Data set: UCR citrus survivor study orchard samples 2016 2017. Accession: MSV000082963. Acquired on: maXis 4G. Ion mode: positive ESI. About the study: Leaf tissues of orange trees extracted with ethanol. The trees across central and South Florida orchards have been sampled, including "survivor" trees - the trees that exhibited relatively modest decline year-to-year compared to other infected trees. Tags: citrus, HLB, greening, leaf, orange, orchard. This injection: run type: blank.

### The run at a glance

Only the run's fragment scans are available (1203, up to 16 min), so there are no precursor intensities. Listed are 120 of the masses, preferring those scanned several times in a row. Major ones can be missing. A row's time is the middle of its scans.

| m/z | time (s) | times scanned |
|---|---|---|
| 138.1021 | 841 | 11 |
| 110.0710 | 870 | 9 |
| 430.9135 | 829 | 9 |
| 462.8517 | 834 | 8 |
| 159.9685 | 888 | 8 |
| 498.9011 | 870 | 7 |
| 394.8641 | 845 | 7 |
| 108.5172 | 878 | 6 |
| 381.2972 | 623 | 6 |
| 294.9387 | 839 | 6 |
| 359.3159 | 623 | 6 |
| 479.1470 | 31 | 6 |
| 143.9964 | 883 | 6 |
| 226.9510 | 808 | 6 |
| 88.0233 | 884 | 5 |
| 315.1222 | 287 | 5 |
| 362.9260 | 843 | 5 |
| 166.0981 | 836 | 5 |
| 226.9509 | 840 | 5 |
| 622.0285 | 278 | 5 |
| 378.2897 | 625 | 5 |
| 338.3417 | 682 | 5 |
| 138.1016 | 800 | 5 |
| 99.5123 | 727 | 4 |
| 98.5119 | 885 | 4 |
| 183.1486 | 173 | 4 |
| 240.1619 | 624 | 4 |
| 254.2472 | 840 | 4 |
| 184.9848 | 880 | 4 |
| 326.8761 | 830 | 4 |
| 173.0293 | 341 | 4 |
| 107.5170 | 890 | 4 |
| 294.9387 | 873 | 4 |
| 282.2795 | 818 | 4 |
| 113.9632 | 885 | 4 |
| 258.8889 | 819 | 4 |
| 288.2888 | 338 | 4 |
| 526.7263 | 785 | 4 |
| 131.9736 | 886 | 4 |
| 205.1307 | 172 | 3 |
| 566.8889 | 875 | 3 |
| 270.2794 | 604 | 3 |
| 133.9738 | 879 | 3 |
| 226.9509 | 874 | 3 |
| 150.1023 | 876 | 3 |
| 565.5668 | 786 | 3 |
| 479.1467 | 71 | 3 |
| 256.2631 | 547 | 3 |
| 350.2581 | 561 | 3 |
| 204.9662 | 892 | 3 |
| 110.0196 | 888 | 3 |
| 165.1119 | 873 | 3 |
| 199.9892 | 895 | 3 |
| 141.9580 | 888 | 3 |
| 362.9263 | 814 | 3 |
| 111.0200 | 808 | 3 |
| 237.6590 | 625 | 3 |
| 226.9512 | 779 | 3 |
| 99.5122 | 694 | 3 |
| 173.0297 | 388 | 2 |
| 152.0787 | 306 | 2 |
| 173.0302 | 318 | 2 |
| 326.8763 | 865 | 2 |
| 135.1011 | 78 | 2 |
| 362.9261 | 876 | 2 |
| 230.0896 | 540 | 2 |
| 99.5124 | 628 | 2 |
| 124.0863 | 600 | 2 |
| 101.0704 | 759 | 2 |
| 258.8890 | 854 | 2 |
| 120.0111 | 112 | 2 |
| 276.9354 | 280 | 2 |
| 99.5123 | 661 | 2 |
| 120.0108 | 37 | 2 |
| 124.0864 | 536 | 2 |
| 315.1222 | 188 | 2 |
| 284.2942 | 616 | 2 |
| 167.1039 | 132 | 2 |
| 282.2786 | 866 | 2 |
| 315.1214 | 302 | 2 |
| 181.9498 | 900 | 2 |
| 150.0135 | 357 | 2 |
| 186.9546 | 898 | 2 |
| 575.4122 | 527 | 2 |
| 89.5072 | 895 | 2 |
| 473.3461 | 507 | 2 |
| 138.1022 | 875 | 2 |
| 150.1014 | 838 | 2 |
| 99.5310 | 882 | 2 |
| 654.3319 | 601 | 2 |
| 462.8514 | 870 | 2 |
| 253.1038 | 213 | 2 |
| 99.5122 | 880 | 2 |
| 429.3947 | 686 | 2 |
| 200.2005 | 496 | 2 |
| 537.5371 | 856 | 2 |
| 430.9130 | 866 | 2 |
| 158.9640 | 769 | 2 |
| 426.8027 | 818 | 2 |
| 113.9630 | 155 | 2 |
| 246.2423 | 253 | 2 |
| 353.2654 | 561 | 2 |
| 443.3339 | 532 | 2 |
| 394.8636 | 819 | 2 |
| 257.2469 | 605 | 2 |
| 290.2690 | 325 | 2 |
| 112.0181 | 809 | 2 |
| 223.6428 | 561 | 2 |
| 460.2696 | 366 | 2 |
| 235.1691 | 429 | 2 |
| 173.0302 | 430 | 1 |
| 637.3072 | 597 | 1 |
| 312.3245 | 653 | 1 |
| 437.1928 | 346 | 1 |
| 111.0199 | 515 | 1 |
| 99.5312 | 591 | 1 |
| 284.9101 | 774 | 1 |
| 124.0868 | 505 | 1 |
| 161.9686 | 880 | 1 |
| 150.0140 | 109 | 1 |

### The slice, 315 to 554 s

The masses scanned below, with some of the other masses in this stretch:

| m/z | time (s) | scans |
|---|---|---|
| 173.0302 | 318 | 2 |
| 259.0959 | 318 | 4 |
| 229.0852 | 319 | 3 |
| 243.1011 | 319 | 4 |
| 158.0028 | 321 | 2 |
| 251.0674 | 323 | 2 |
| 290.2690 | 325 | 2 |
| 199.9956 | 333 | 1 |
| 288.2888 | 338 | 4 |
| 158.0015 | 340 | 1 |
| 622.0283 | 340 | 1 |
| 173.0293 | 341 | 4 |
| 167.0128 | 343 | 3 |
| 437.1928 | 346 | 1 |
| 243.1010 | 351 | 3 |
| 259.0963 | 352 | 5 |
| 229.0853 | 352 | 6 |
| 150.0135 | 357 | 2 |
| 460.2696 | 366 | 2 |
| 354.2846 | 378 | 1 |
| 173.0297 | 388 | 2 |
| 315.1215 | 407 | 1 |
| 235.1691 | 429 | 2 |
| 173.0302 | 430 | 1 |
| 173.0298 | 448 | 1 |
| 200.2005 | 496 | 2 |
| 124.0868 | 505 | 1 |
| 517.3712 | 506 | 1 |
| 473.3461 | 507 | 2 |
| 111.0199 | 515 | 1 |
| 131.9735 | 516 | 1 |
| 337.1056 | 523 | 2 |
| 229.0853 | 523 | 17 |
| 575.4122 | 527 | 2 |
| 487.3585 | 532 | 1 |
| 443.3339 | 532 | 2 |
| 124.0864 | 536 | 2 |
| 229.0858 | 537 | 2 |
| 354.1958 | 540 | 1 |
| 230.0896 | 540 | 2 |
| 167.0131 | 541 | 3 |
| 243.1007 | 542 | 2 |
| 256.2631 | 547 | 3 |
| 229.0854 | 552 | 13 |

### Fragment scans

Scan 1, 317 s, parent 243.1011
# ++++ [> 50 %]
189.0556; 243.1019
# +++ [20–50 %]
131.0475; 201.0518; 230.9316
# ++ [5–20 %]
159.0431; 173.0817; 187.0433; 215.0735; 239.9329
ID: Composition C15H15O3+; not identified further.

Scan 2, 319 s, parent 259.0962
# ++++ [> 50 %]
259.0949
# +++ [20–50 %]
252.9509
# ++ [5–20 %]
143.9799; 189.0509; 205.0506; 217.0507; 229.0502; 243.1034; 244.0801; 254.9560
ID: Ion formula probably C15H15O4+.

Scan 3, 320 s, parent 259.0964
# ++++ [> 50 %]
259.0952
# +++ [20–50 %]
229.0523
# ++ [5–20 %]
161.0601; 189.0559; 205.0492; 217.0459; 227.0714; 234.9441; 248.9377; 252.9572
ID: Ion formula probably C15H15O4+.

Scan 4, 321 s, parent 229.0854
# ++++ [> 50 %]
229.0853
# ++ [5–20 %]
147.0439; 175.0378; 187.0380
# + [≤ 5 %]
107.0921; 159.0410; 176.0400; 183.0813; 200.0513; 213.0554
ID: Ion C14H13O3+, likely [M+H]+ of C14H12O3; structure open. This scan alone may not settle the call.
Peak assignments: 147.0439 = C9H7O2+ loss of C5H6O; 175.0378 = C10H7O3+ loss of C4H6; 183.0813 = C13H11O+ loss of CH2O2; 187.0380 = C11H7O3+ loss of C3H6; 213.0554 = C13H9O3+ loss of CH4; 229.0853 = C14H13O3+ precursor
Structure candidates for C14H12O3 [M+H]+, most likely first: Seselin, CC1(C)C=Cc2c(ccc3ccc(=O)oc23)O1: 0.08; angenomalin, C=C(C)C1Cc2c(ccc3ccc(=O)oc23)O1: 0.07; something else: 0.85

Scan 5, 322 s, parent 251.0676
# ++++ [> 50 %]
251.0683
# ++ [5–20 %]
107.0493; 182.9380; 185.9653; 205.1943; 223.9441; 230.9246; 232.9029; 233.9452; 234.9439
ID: Ion formula probably C14H12NaO3+. This scan alone may not settle the call.

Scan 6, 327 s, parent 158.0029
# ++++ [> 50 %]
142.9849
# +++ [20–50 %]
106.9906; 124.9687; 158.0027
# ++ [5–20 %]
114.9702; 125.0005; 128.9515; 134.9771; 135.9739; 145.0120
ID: Likely inorganic or metal-containing ion. This scan alone may not settle the call.

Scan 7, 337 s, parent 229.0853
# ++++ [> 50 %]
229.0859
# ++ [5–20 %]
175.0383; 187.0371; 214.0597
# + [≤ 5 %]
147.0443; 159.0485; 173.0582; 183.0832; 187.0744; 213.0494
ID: Ion C14H13O3+, likely [M+H]+ of C14H12O3; structure open.
Peak assignments: 147.0443 = C9H7O2+ loss of C5H6O; 173.0582 = C11H9O2+ loss of C3H4O; 175.0383 = C10H7O3+ loss of C4H6; 187.0371 = C11H7O3+ loss of C3H6; 187.0744 = C12H11O2+ loss of C2H2O; 229.0859 = C14H13O3+ precursor

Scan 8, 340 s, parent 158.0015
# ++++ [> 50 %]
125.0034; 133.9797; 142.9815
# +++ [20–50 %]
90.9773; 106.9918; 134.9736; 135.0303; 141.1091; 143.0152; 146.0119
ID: Likely inorganic or metal-containing ion. This scan alone may not settle the call.

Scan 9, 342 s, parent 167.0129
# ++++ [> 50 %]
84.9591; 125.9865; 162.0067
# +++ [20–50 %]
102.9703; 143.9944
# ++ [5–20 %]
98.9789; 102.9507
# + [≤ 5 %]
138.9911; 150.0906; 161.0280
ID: Likely inorganic or metal-containing ion.

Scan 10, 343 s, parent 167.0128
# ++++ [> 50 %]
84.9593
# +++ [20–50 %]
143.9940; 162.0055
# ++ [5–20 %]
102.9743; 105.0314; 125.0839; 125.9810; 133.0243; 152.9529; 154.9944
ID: Likely inorganic or metal-containing ion.

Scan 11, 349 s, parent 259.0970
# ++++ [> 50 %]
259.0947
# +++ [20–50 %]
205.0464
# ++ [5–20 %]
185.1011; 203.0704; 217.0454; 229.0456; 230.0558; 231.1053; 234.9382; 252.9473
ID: Ion formula probably C15H15O4+.

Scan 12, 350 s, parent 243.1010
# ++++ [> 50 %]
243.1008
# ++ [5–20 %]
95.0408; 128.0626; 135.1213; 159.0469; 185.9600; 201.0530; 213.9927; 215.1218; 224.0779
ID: Ion formula probably C15H15O3+.

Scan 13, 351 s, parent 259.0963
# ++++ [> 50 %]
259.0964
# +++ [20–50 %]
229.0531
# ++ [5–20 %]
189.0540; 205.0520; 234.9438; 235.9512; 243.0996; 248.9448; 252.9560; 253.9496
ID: Ion formula probably C15H15O4+.

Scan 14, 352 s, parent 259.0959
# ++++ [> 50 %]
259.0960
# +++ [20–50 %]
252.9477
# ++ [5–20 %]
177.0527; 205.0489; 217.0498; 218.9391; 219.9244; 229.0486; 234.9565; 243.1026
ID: Ion C15H15O4+, likely [M+H]+ of C15H14O4; structure open.

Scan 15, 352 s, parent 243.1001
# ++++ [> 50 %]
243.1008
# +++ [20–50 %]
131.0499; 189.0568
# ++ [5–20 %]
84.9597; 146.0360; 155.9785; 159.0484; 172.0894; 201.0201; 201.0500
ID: Ion formula probably C15H15O3+.

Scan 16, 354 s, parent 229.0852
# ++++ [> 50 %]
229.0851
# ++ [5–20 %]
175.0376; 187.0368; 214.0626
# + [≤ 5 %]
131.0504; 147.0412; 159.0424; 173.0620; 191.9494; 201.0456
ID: Ion C14H13O3+, likely [M+H]+ of C14H12O3; structure open.

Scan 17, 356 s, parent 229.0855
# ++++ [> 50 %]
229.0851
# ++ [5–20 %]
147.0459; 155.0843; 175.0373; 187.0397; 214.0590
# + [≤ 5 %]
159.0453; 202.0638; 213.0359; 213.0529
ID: Composition C14H13O3+; not identified further.

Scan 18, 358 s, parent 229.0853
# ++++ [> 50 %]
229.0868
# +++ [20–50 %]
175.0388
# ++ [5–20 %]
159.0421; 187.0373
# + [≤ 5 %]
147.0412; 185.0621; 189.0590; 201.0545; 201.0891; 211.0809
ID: Ion C14H13O3+, likely [M+H]+ of C14H12O3; structure open. This scan alone may not settle the call.
Peak assignments: 175.0388 = C10H7O3+ loss of C4H6; 187.0373 = C11H7O3+ loss of C3H6; 201.0545 = C12H9O3+ loss of C2H4; 201.0891 = C13H13O2+ loss of CO; 229.0868 = C14H13O3+ precursor
Structure candidates for C14H12O3 [M+H]+, most likely first: Seselin, CC1(C)C=Cc2c(ccc3ccc(=O)oc23)O1: 0.08; angenomalin, C=C(C)C1Cc2c(ccc3ccc(=O)oc23)O1: 0.07; something else: 0.85

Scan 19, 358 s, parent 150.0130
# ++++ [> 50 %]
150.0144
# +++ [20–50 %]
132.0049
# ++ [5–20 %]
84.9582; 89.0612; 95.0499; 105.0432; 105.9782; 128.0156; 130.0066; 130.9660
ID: Mass differences fit HF to 130.0066.

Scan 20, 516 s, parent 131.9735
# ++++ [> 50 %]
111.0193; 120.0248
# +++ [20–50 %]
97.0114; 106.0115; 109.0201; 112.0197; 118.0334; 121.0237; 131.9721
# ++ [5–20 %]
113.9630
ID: Mass differences fit H2O to 113.9630.

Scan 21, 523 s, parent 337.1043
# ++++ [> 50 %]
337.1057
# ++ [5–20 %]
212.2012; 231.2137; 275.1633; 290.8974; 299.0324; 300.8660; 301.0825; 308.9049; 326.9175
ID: Ion formula probably C18H18NaO5+. This scan alone may not settle the call.

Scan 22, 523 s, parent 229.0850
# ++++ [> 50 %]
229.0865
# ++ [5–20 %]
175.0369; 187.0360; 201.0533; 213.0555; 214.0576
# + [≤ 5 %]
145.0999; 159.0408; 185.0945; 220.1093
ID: Ion formula probably C14H13O3+.

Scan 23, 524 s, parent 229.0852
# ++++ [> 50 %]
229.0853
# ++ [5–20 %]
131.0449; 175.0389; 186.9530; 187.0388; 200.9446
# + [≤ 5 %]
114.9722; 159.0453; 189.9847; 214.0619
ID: Ion C14H13O3+, likely [M+H]+ of C14H12O3; structure open.

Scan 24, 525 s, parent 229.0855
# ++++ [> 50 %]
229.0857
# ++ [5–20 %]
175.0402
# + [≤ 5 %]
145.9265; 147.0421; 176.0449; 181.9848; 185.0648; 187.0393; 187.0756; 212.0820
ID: Ion C14H13O3+, likely [M+H]+ of C14H12O3; structure open.

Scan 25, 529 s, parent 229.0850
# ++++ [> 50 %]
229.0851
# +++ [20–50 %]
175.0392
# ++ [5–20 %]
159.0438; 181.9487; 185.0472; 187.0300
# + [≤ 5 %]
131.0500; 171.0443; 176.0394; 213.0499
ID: Ion formula probably C14H13O3+.

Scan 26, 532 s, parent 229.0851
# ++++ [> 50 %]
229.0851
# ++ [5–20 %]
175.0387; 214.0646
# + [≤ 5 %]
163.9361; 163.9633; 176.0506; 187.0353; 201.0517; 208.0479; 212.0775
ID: Ion formula probably C14H13O3+.

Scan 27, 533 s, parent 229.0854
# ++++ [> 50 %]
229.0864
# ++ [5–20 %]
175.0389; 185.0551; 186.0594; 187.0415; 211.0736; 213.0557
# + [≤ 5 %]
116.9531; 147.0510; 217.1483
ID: Composition C14H13O3+; not identified further.

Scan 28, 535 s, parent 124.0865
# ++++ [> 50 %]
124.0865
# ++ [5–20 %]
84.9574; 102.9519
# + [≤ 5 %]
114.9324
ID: Ion formula probably C6H10N3+. This scan alone may not settle the call.

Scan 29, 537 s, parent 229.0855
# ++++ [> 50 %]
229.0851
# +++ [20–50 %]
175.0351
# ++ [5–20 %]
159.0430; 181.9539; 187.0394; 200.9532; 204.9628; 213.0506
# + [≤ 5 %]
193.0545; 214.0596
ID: Ion C14H13O3+, likely [M+H]+ of C14H12O3; structure open.

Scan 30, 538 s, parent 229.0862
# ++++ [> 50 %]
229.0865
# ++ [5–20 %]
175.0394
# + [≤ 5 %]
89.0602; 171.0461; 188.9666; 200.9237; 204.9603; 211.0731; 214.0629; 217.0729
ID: Composition C14H13O3+; not identified further.

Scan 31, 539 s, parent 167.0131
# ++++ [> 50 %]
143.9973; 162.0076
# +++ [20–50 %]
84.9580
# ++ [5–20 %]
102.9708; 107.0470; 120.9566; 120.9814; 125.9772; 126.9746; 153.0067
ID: Reads as calcium adduct ion (CaC5H7N2O2+). This scan alone may not settle the call.

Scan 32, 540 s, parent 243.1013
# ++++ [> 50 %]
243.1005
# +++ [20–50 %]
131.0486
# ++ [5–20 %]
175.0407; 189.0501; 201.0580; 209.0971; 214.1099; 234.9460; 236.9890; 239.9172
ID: Composition C15H15O3+; not identified further.

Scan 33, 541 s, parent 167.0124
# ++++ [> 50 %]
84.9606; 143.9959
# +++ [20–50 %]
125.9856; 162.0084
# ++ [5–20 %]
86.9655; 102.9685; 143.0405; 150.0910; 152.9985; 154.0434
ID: Likely inorganic or metal-containing ion.

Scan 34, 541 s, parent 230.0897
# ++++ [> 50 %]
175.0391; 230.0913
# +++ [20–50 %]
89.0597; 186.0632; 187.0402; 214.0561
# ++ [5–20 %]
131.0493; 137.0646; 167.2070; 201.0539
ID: Ion formula probably C14H13O3+. The selected precursor is its M+1 isotope peak.

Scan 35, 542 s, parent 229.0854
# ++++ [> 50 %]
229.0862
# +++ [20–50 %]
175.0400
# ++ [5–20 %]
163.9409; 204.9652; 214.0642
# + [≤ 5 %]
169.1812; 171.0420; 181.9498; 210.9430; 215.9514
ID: Composition C14H13O3+; not identified further.

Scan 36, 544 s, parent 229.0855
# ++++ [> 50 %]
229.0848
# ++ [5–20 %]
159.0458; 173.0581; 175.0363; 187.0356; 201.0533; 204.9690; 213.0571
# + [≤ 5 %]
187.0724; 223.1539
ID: Composition C14H13O3+; not identified further.

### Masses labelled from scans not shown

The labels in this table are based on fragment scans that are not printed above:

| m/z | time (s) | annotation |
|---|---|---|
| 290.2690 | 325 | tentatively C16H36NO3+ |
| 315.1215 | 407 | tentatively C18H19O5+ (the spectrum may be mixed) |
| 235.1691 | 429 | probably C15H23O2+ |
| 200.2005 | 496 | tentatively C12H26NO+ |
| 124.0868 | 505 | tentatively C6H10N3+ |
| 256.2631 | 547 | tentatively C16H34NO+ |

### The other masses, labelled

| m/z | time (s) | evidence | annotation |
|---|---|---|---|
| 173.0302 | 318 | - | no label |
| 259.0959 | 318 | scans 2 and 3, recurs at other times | tentatively C15H15O4+ (perhaps background, or a peak's tail) |
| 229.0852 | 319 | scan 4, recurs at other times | probably C14H12O3 [M+H]+ (perhaps background, or a peak's tail) |
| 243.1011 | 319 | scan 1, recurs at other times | probably C15H15O3+ (perhaps background, or a peak's tail) |
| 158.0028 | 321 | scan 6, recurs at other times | probably an inorganic or metal-containing ion (perhaps background, or a peak's tail) |
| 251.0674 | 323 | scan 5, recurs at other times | tentatively C14H12NaO3+ (perhaps background, or a peak's tail) |
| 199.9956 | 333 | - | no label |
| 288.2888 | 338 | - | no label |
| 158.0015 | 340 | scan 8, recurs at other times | probably an inorganic or metal-containing ion (perhaps background, or a peak's tail) |
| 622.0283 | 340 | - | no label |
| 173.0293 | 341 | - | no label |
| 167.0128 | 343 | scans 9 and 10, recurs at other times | probably an inorganic or metal-containing ion (perhaps background, or a peak's tail) |
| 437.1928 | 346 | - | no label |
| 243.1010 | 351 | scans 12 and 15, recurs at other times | tentatively C15H15O3+ (perhaps background, or a peak's tail) |
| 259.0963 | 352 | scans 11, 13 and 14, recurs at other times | probably C15H14O4 [M+H]+ (perhaps background, or a peak's tail) |
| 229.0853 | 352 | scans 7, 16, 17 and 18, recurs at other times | probably C14H12O3 [M+H]+ (perhaps background, or a peak's tail) |
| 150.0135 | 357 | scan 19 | no label |
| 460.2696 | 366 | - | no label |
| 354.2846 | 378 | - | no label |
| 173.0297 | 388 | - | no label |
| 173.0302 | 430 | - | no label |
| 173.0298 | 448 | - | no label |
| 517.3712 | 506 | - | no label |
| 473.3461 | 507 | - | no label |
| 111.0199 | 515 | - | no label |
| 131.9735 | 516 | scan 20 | no label |
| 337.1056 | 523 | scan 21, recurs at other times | tentatively C18H18NaO5+ (perhaps background, or a peak's tail) |
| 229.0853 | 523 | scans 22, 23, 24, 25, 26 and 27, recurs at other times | probably C14H12O3 [M+H]+ (perhaps background, or a peak's tail) |
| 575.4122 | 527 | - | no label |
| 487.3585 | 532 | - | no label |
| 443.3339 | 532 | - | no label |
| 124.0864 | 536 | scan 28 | tentatively C6H10N3+ |
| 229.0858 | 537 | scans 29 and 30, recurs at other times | probably C14H12O3 [M+H]+ (perhaps background, or a peak's tail) |
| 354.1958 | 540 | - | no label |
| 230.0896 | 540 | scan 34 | perhaps an isotope peak of C14H13O3+ |
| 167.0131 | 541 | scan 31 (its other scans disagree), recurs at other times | probably a calcium adduct ion (perhaps background, or a peak's tail) |
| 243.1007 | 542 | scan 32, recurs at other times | probably C15H15O3+ (perhaps background, or a peak's tail) |
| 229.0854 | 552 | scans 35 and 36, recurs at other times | probably C14H13O3+ (perhaps background, or a peak's tail) |